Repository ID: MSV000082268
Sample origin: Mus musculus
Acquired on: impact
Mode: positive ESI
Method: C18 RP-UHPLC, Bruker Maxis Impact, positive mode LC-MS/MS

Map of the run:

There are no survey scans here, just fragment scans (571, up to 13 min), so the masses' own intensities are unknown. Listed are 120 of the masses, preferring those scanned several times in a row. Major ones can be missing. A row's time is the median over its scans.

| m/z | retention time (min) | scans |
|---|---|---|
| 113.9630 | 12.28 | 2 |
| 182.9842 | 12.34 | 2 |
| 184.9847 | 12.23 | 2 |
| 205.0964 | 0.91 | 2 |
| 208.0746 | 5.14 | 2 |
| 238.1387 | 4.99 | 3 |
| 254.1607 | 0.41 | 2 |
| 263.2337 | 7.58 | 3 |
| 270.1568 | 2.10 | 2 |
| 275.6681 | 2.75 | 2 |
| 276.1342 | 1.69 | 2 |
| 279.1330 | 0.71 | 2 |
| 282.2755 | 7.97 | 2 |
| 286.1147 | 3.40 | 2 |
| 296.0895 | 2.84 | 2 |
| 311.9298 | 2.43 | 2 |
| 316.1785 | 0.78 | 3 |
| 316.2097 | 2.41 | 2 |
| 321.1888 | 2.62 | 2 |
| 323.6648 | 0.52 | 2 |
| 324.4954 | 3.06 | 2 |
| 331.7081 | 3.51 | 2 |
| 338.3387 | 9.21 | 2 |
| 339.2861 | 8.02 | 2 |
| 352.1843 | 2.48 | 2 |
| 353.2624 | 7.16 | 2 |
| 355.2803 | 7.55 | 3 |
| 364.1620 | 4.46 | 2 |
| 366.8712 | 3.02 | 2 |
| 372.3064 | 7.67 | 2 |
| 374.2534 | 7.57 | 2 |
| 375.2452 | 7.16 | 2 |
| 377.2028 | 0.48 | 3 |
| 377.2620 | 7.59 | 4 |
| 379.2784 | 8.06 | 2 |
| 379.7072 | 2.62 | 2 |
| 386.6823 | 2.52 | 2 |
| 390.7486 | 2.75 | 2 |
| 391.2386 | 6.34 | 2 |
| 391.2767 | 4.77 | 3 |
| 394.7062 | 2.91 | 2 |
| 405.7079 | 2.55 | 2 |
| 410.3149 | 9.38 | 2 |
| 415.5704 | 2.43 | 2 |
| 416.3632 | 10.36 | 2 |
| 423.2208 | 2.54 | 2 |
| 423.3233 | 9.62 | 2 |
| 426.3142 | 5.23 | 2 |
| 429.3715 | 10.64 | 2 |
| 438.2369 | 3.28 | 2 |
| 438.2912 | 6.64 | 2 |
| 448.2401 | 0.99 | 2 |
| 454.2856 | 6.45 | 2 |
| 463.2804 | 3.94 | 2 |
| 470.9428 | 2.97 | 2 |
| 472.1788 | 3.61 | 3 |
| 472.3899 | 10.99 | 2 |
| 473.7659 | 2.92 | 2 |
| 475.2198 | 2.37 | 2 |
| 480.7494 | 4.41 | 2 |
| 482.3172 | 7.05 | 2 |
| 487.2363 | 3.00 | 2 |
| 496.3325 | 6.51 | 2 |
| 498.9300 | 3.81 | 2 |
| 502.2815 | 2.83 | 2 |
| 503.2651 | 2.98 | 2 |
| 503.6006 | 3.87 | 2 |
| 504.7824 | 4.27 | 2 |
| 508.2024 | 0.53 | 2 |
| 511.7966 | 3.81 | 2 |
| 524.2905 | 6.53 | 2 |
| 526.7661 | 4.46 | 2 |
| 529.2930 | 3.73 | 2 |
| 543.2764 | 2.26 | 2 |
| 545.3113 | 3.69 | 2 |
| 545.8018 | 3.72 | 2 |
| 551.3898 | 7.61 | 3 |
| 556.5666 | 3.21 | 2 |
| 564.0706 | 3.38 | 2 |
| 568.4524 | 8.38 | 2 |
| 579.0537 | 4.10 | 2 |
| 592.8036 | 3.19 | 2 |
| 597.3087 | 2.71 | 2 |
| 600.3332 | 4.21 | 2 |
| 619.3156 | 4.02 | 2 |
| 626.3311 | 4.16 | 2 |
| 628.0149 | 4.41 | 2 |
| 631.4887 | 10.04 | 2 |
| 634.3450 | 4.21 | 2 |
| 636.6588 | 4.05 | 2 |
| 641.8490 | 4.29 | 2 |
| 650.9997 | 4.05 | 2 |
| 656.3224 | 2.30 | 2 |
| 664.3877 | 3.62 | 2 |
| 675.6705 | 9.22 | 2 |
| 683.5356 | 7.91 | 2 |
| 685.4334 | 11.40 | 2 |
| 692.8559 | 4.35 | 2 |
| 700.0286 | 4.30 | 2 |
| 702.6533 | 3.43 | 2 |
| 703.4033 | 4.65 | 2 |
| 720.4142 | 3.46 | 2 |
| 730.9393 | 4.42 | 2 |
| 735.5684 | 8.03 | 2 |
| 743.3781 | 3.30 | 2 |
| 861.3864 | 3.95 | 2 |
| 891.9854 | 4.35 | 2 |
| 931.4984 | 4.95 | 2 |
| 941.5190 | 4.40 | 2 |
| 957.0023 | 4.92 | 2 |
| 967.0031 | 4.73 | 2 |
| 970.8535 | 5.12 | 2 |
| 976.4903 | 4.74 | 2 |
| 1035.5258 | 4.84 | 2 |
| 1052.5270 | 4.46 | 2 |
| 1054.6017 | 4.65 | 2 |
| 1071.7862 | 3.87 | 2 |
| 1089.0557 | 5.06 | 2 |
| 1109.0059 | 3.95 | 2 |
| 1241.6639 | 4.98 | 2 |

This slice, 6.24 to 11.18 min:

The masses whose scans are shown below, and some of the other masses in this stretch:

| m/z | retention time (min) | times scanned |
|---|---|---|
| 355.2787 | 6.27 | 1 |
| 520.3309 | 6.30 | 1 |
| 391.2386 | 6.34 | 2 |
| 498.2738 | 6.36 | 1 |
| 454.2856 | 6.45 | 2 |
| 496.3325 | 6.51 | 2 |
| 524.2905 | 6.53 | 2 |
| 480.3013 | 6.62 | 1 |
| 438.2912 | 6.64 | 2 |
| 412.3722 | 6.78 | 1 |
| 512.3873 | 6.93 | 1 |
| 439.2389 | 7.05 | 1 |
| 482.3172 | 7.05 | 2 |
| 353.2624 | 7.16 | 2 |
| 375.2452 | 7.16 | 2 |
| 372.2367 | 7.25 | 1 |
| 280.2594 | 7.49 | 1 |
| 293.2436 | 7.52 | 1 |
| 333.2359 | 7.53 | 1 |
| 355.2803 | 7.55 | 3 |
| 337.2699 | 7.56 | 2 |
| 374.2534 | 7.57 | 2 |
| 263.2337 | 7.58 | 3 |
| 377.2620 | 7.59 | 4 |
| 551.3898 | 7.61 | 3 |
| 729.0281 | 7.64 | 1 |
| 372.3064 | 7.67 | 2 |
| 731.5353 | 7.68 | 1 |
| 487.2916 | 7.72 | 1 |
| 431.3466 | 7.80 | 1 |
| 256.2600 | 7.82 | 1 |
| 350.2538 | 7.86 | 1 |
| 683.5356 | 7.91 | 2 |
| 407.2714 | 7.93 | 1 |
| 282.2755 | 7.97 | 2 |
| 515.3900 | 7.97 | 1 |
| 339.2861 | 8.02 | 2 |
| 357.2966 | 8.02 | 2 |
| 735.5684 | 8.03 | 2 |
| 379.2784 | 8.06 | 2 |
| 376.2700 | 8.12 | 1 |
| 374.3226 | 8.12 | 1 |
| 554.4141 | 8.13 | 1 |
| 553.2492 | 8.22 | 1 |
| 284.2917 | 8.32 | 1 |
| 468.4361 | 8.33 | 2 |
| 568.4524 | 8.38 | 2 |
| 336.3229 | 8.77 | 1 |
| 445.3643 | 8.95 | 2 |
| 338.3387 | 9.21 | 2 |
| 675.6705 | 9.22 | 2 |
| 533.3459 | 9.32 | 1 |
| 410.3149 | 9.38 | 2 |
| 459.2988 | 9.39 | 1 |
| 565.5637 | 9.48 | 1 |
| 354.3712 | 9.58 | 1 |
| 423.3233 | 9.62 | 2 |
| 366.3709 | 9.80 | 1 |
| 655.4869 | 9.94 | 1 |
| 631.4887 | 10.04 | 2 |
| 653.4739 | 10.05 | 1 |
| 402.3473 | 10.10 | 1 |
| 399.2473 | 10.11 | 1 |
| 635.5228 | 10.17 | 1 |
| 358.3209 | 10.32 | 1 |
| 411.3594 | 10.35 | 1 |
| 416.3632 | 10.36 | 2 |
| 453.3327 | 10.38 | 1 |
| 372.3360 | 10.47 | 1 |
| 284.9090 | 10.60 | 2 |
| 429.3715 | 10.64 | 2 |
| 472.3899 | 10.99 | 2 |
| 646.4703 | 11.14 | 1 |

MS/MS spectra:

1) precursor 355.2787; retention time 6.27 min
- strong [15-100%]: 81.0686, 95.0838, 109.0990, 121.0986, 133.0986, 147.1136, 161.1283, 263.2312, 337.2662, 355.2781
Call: Neutral losses: H2O to 337.2662. Formula: undetermined. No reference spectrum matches.

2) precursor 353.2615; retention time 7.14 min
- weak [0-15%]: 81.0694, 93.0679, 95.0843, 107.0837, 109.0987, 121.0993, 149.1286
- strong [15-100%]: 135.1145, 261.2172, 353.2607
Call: Small ions: 81.0694 C6H9+. Formula: undetermined. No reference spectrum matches.

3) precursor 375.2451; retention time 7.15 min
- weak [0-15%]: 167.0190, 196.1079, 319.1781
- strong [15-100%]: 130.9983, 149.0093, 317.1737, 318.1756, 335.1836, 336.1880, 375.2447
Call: Formula: undetermined. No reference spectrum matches.

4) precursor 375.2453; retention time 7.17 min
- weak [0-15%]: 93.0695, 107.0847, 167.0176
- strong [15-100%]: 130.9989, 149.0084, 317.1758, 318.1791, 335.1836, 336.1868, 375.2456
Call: Small ions: 107.0847 C8H11+, 93.0695 C7H9+. Formula: undetermined. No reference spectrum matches.

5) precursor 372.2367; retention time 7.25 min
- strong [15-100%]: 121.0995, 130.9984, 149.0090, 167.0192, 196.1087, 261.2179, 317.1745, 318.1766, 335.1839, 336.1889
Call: Formula: undetermined. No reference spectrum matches.

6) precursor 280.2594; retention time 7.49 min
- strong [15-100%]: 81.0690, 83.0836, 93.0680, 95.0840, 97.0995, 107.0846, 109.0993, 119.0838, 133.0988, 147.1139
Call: Formula: undetermined. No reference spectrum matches.

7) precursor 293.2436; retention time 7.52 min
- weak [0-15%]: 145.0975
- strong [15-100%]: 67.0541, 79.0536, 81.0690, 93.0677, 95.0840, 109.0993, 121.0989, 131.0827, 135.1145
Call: Small ions: 81.0690 C6H9+, 79.0536 C6H7+, 67.0541 C5H7+. Formula: undetermined. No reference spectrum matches.

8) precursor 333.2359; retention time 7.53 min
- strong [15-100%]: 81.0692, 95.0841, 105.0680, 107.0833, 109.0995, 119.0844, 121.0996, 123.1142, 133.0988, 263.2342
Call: Small ions: 119.0844 C9H11+, 81.0692 C6H9+. Formula: undetermined. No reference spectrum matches.

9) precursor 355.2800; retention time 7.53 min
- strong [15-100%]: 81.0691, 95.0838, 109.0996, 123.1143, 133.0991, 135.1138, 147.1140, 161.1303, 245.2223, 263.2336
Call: Small ions: 81.0691 C6H9+. Formula: undetermined. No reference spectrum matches. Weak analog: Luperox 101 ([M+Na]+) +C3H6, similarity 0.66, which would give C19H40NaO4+.

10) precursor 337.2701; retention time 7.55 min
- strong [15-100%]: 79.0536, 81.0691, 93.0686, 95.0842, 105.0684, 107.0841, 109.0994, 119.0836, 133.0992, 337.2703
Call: A weak lead: MG 18:2, C21H38O4, [M+H-H2O]+. (p = 0.58).
Annotated peaks:
- 79.0536 = C6H7+
- 81.0691 = C6H9+
- 93.0686 = C7H9+
- 95.0842 = C7H11+
- 105.0684 = C8H9+
- 107.0841 = C8H11+
- 109.0994 = C8H13+
- 119.0836 = C9H11+
- 133.0992 = C10H13+
- 337.2703 = C21H37O3+ (precursor)

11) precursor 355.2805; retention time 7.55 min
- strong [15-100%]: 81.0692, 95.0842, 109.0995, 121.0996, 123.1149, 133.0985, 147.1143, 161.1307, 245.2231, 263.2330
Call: Appears at about the same time as scan 10, and together they fit one molecule, C21H38O4, as [M+H-H2O]+ there and [M+H]+ here. That would make the ion C21H39O4+.
Annotated peaks:
- 81.0692 = C6H9+
- 95.0842 = C7H11+
- 109.0995 = C8H13+
- 121.0996 = C9H13+
- 123.1149 = C9H15+
- 161.1307 = C12H17+
- 245.2231 = C18H29+

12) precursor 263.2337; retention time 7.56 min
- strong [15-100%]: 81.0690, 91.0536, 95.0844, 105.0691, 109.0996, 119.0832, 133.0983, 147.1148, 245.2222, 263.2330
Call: Neutral losses: H2O to 245.2222. Formula: undetermined. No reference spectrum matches.

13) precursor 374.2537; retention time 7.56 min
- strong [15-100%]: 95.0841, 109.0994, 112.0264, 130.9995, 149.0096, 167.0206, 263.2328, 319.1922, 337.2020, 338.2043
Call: Formula: undetermined. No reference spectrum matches.

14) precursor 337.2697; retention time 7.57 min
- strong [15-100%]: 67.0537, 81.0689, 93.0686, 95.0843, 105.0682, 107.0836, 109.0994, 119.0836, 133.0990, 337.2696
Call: Small ions: 81.0689 C6H9+, 67.0537 C5H7+. Formula: undetermined. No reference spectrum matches.

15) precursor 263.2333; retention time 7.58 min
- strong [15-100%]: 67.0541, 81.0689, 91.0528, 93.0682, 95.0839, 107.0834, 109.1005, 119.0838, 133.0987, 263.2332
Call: Formula candidates: C13H31N2O3+, score 0.11. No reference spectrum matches.

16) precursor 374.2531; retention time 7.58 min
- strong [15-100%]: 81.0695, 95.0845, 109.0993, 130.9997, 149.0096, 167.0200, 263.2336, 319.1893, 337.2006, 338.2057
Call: Small ions: 95.0845 C7H11+, 81.0695 C6H9+. Formula: undetermined. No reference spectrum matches.

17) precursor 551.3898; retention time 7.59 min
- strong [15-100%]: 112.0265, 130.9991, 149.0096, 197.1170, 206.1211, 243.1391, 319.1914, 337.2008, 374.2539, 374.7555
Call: Formula: undetermined. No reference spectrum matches.

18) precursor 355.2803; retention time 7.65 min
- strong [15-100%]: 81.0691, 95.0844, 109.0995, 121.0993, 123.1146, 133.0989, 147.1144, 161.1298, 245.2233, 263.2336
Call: Appears at about the same time as scan 10, and together they fit one molecule, C21H38O4, as [M+H-H2O]+ there and [M+H]+ here. Without that clue: Small ions: 81.0691 C6H9+. Formula: undetermined. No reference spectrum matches. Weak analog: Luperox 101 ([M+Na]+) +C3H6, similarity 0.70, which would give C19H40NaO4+.

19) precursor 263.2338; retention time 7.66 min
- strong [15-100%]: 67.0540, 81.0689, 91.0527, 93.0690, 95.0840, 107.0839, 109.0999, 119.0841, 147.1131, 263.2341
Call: Formula candidates: C13H31N2O3+, score 0.09. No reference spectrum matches.

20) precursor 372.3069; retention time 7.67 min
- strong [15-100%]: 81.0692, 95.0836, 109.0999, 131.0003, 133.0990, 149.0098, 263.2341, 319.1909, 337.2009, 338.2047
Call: Small ions: 81.0692 C6H9+. Formula: undetermined. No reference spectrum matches.

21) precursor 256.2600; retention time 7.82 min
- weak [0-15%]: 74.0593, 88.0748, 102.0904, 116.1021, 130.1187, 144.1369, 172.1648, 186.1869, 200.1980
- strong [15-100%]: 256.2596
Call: Formula: undetermined. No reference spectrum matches.

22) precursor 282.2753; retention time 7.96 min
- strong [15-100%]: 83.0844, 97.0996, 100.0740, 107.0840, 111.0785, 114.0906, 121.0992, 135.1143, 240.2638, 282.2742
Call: Neutral losses: C2H2O to 240.2638. Formula: undetermined. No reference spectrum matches.

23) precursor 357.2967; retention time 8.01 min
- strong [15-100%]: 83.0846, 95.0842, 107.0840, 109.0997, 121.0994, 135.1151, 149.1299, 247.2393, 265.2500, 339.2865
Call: MG 18:1, C21H40O4, [M+H]+ (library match).
Annotated peaks:
- 83.0846 = C6H11+
- 95.0842 = C7H11+
- 107.0840 = C8H11+
- 109.0997 = C8H13+
- 121.0994 = C9H13+
- 135.1151 = C10H15+
- 247.2393 = C18H31+
- 265.2500 = C18H33O+ (C3H8O3 lost)
- 339.2865 = C21H39O3+ (H2O lost)

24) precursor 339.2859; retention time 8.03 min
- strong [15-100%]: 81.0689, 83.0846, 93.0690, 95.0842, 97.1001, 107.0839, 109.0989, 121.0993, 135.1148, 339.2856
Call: Appears at about the same time as scan 23, and together they fit one molecule, C21H40O4, as [M+H]+ there and [M+H-H2O]+ here. Going by this scan only: Small ions: 97.1001 C7H13+, 93.0690 C7H9+, 83.0846 C6H11+, 81.0689 C6H9+. Formula: undetermined. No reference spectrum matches.

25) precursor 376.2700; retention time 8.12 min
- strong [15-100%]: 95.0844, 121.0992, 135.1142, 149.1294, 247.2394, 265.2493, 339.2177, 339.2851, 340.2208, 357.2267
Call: Formula: undetermined. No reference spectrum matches.

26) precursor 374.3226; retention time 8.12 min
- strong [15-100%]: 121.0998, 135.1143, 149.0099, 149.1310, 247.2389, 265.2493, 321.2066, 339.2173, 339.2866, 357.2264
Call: Ion formula C21H44NO4+; adduct and structure open.

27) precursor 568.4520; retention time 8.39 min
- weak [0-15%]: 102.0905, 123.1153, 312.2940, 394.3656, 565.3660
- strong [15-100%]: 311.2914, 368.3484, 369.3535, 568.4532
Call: Likely formula C33H61NO6 ([M+H]+, ion C33H62NO6+). (p = 0.85).
Annotated peaks:
- 102.0905 = C5H12NO+
- 123.1153 = C9H15+
- 311.2914 = C20H39O2+
- 368.3484 = C23H46NO2+
- 394.3656 = C25H48NO2+
- 568.4532 = C33H62NO6+ (precursor)
Candidates for C33H61NO6 [M+H]+, with the chance of each:
- CCCCCCCCCCCCCCCCCC(=O)OCCN1C(C)(C)CC(OC(=O)CCC(=O)O)CC1(C)C (in silico), p=21%
- other, p=79%

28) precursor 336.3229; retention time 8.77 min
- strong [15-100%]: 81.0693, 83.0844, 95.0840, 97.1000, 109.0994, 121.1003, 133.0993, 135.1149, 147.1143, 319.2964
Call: Tentative composition C22H42NO+. (p = 0.80).
Annotated peaks:
- 81.0693 = C6H9+
- 83.0844 = C6H11+
- 95.0840 = C7H11+
- 97.1000 = C7H13+
- 109.0994 = C8H13+
- 121.1003 = C9H13+
- 133.0993 = C10H13+
- 135.1149 = C10H15+
- 319.2964 = C22H39O+ (NH3 lost)

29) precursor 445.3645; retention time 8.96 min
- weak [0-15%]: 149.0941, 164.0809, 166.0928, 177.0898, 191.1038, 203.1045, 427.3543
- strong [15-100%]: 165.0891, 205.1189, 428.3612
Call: Likely formula C29H48O3 ([M+H]+, ion C29H49O3+). (p = 0.86). Class: Prenol lipids.
Annotated peaks:
- 149.0941 = C10H13O+
- 164.0809 = C10H12O2+•
- 165.0891 = C10H13O2+
- 177.0898 = C11H13O2+
- 203.1045 = C13H15O2+
- 427.3543 = C29H47O2+ (H2O lost)
- 428.3612 = C29H48O2+•
Candidates for C29H48O3 [M+H]+, with the chance of each:
- Cc1c(C)c2c(c(C)c1O)CC(=O)C(C)(CCCC(C)CCCC(C)CCCC(C)C)O2, p=17%
- Cc1c(C)c2c(c(C)c1O)CCC(C)(CCCC(C)CCCC(C)CCCC1(C)CO1)O2 (in silico), p=6%
- other, p=77%

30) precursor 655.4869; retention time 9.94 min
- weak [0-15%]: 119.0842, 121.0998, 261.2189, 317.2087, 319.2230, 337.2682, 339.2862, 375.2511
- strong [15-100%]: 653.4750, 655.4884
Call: Tentative composition C39H68NaO6+. (p = 0.75).
Annotated peaks:
- 119.0842 = C9H11+
- 121.0998 = C9H13+
- 337.2682 = C19H38NaO3+
- 655.4884 = C39H68NaO6+ (precursor)

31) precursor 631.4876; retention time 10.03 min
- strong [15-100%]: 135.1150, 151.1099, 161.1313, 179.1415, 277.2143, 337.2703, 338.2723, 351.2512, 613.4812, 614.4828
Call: Tentative composition C39H67O6+.
Annotated peaks:
- 135.1150 = C10H15+
- 151.1099 = C10H15O+
- 161.1313 = C12H17+
- 179.1415 = C12H19O+
- 277.2143 = C18H29O2+
- 337.2703 = C21H37O3+
- 351.2512 = C21H35O4+
- 613.4812 = C39H65O5+ (H2O lost)
- 614.4828 = C39H66O5+•

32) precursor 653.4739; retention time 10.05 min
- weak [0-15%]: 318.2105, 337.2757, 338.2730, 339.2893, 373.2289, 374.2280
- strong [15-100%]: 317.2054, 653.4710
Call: Tentative composition C39H66NaO6+.
Annotated peaks:
- 317.2054 = C18H30NaO3+
- 339.2893 = C21H39O3+
- 653.4710 = C39H66NaO6+ (precursor)

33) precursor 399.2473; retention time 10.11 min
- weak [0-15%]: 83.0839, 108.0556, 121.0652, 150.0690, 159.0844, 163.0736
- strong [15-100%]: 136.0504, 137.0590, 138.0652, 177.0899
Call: Small ions: 121.0652 C8H9O+, 83.0839 C6H11+. Formula: undetermined. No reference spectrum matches.

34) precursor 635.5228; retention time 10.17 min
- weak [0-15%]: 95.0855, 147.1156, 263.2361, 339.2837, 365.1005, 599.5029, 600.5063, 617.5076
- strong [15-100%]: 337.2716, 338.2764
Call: Tentative composition C39H71O6+.
Annotated peaks:
- 95.0855 = C7H11+
- 147.1156 = C11H15+
- 263.2361 = C18H31O+
- 337.2716 = C21H37O3+
- 599.5029 = C39H67O4+ (2 H2O lost)
- 617.5076 = C39H69O5+ (H2O lost)

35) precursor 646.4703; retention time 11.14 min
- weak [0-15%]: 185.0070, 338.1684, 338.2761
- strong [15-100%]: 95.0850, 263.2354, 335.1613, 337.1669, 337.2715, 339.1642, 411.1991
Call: Small ions: 95.0850 C7H11+. Formula: undetermined. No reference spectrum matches.

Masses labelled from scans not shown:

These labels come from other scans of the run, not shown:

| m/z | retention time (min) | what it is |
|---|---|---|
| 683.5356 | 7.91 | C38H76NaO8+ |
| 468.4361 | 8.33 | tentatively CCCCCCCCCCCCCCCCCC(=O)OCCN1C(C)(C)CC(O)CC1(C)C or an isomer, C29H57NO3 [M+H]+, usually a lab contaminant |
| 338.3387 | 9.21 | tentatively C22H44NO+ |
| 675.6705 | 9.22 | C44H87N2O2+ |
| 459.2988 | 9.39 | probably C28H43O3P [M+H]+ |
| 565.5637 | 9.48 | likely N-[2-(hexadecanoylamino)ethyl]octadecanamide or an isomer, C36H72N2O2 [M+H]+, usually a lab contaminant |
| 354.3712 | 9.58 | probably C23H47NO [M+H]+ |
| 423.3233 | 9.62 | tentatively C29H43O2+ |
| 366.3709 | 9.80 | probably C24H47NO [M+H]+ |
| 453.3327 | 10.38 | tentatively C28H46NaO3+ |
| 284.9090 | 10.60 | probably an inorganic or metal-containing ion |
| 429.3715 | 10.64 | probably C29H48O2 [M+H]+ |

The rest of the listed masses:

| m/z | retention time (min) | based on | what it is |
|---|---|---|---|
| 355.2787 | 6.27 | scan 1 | not assigned |
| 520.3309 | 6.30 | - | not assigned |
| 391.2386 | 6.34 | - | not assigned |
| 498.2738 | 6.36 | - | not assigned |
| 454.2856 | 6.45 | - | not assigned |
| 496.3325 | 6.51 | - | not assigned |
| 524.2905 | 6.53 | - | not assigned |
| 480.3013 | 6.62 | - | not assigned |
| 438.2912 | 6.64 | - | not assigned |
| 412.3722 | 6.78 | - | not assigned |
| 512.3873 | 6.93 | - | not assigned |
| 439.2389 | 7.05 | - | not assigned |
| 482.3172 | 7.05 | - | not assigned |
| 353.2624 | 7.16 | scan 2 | not assigned |
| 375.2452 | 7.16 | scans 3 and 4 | not assigned |
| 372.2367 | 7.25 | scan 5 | not assigned |
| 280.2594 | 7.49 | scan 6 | not assigned |
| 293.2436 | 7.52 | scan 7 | not assigned |
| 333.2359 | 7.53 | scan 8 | not assigned |
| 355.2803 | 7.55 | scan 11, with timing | probably [M+H]+ of the molecule that gives 337.2699 (tentatively MG 18:2) |
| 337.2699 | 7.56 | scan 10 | tentatively MG 18:2, C21H38O4 [M+H-H2O]+ |
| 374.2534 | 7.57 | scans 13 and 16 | not assigned |
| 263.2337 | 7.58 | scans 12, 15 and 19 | not assigned |
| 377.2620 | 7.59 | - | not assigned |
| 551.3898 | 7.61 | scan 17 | not assigned |
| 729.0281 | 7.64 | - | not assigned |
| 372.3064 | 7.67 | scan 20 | not assigned |
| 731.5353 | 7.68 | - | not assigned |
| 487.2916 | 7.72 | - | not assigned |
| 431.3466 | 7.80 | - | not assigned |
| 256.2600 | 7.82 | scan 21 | not assigned |
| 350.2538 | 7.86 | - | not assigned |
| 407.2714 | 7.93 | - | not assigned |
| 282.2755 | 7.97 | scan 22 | not assigned |
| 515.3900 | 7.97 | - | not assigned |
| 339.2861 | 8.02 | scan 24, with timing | probably [M+H-H2O]+ of the molecule that gives 357.2966 (putatively MG 18:1) |
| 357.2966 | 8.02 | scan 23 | putatively MG 18:1, C21H40O4 [M+H]+ |
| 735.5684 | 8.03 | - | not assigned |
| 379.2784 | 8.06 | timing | probably [M+Na]+ of the molecule that gives 357.2966 (putatively MG 18:1) |
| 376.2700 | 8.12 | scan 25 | not assigned |
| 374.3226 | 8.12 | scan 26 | probably C21H44NO4+ |
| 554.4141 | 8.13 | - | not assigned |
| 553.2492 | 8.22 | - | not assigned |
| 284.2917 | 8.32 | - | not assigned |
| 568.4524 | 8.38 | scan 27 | probably C33H61NO6 [M+H]+ |
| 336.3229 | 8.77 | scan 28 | tentatively C22H42NO+ |
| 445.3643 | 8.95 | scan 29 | probably C29H48O3 [M+H]+ |
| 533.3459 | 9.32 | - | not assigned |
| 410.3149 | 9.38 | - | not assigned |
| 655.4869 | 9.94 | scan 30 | tentatively C39H68NaO6+ |
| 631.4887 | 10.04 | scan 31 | tentatively C39H67O6+ |
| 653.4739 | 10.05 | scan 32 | tentatively C39H66NaO6+ |
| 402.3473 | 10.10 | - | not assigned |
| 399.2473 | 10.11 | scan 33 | not assigned |
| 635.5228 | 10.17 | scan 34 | tentatively C39H71O6+ |
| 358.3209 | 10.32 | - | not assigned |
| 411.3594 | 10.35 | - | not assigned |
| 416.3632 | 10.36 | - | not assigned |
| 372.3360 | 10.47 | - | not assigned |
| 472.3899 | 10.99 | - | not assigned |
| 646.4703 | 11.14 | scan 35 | not assigned |

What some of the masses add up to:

- At 7.56 min, 2 masses probably come from one molecule, tentatively MG 18:2 (C21H38O4): 337.2699 [M+H-H2O]+ and 355.2803 [M+H]+.
- At 8.02 min, 3 masses probably come from one molecule, putatively MG 18:1 (C21H40O4): 357.2966 [M+H]+, 379.2784 [M+Na]+ and 339.2861 [M+H-H2O]+.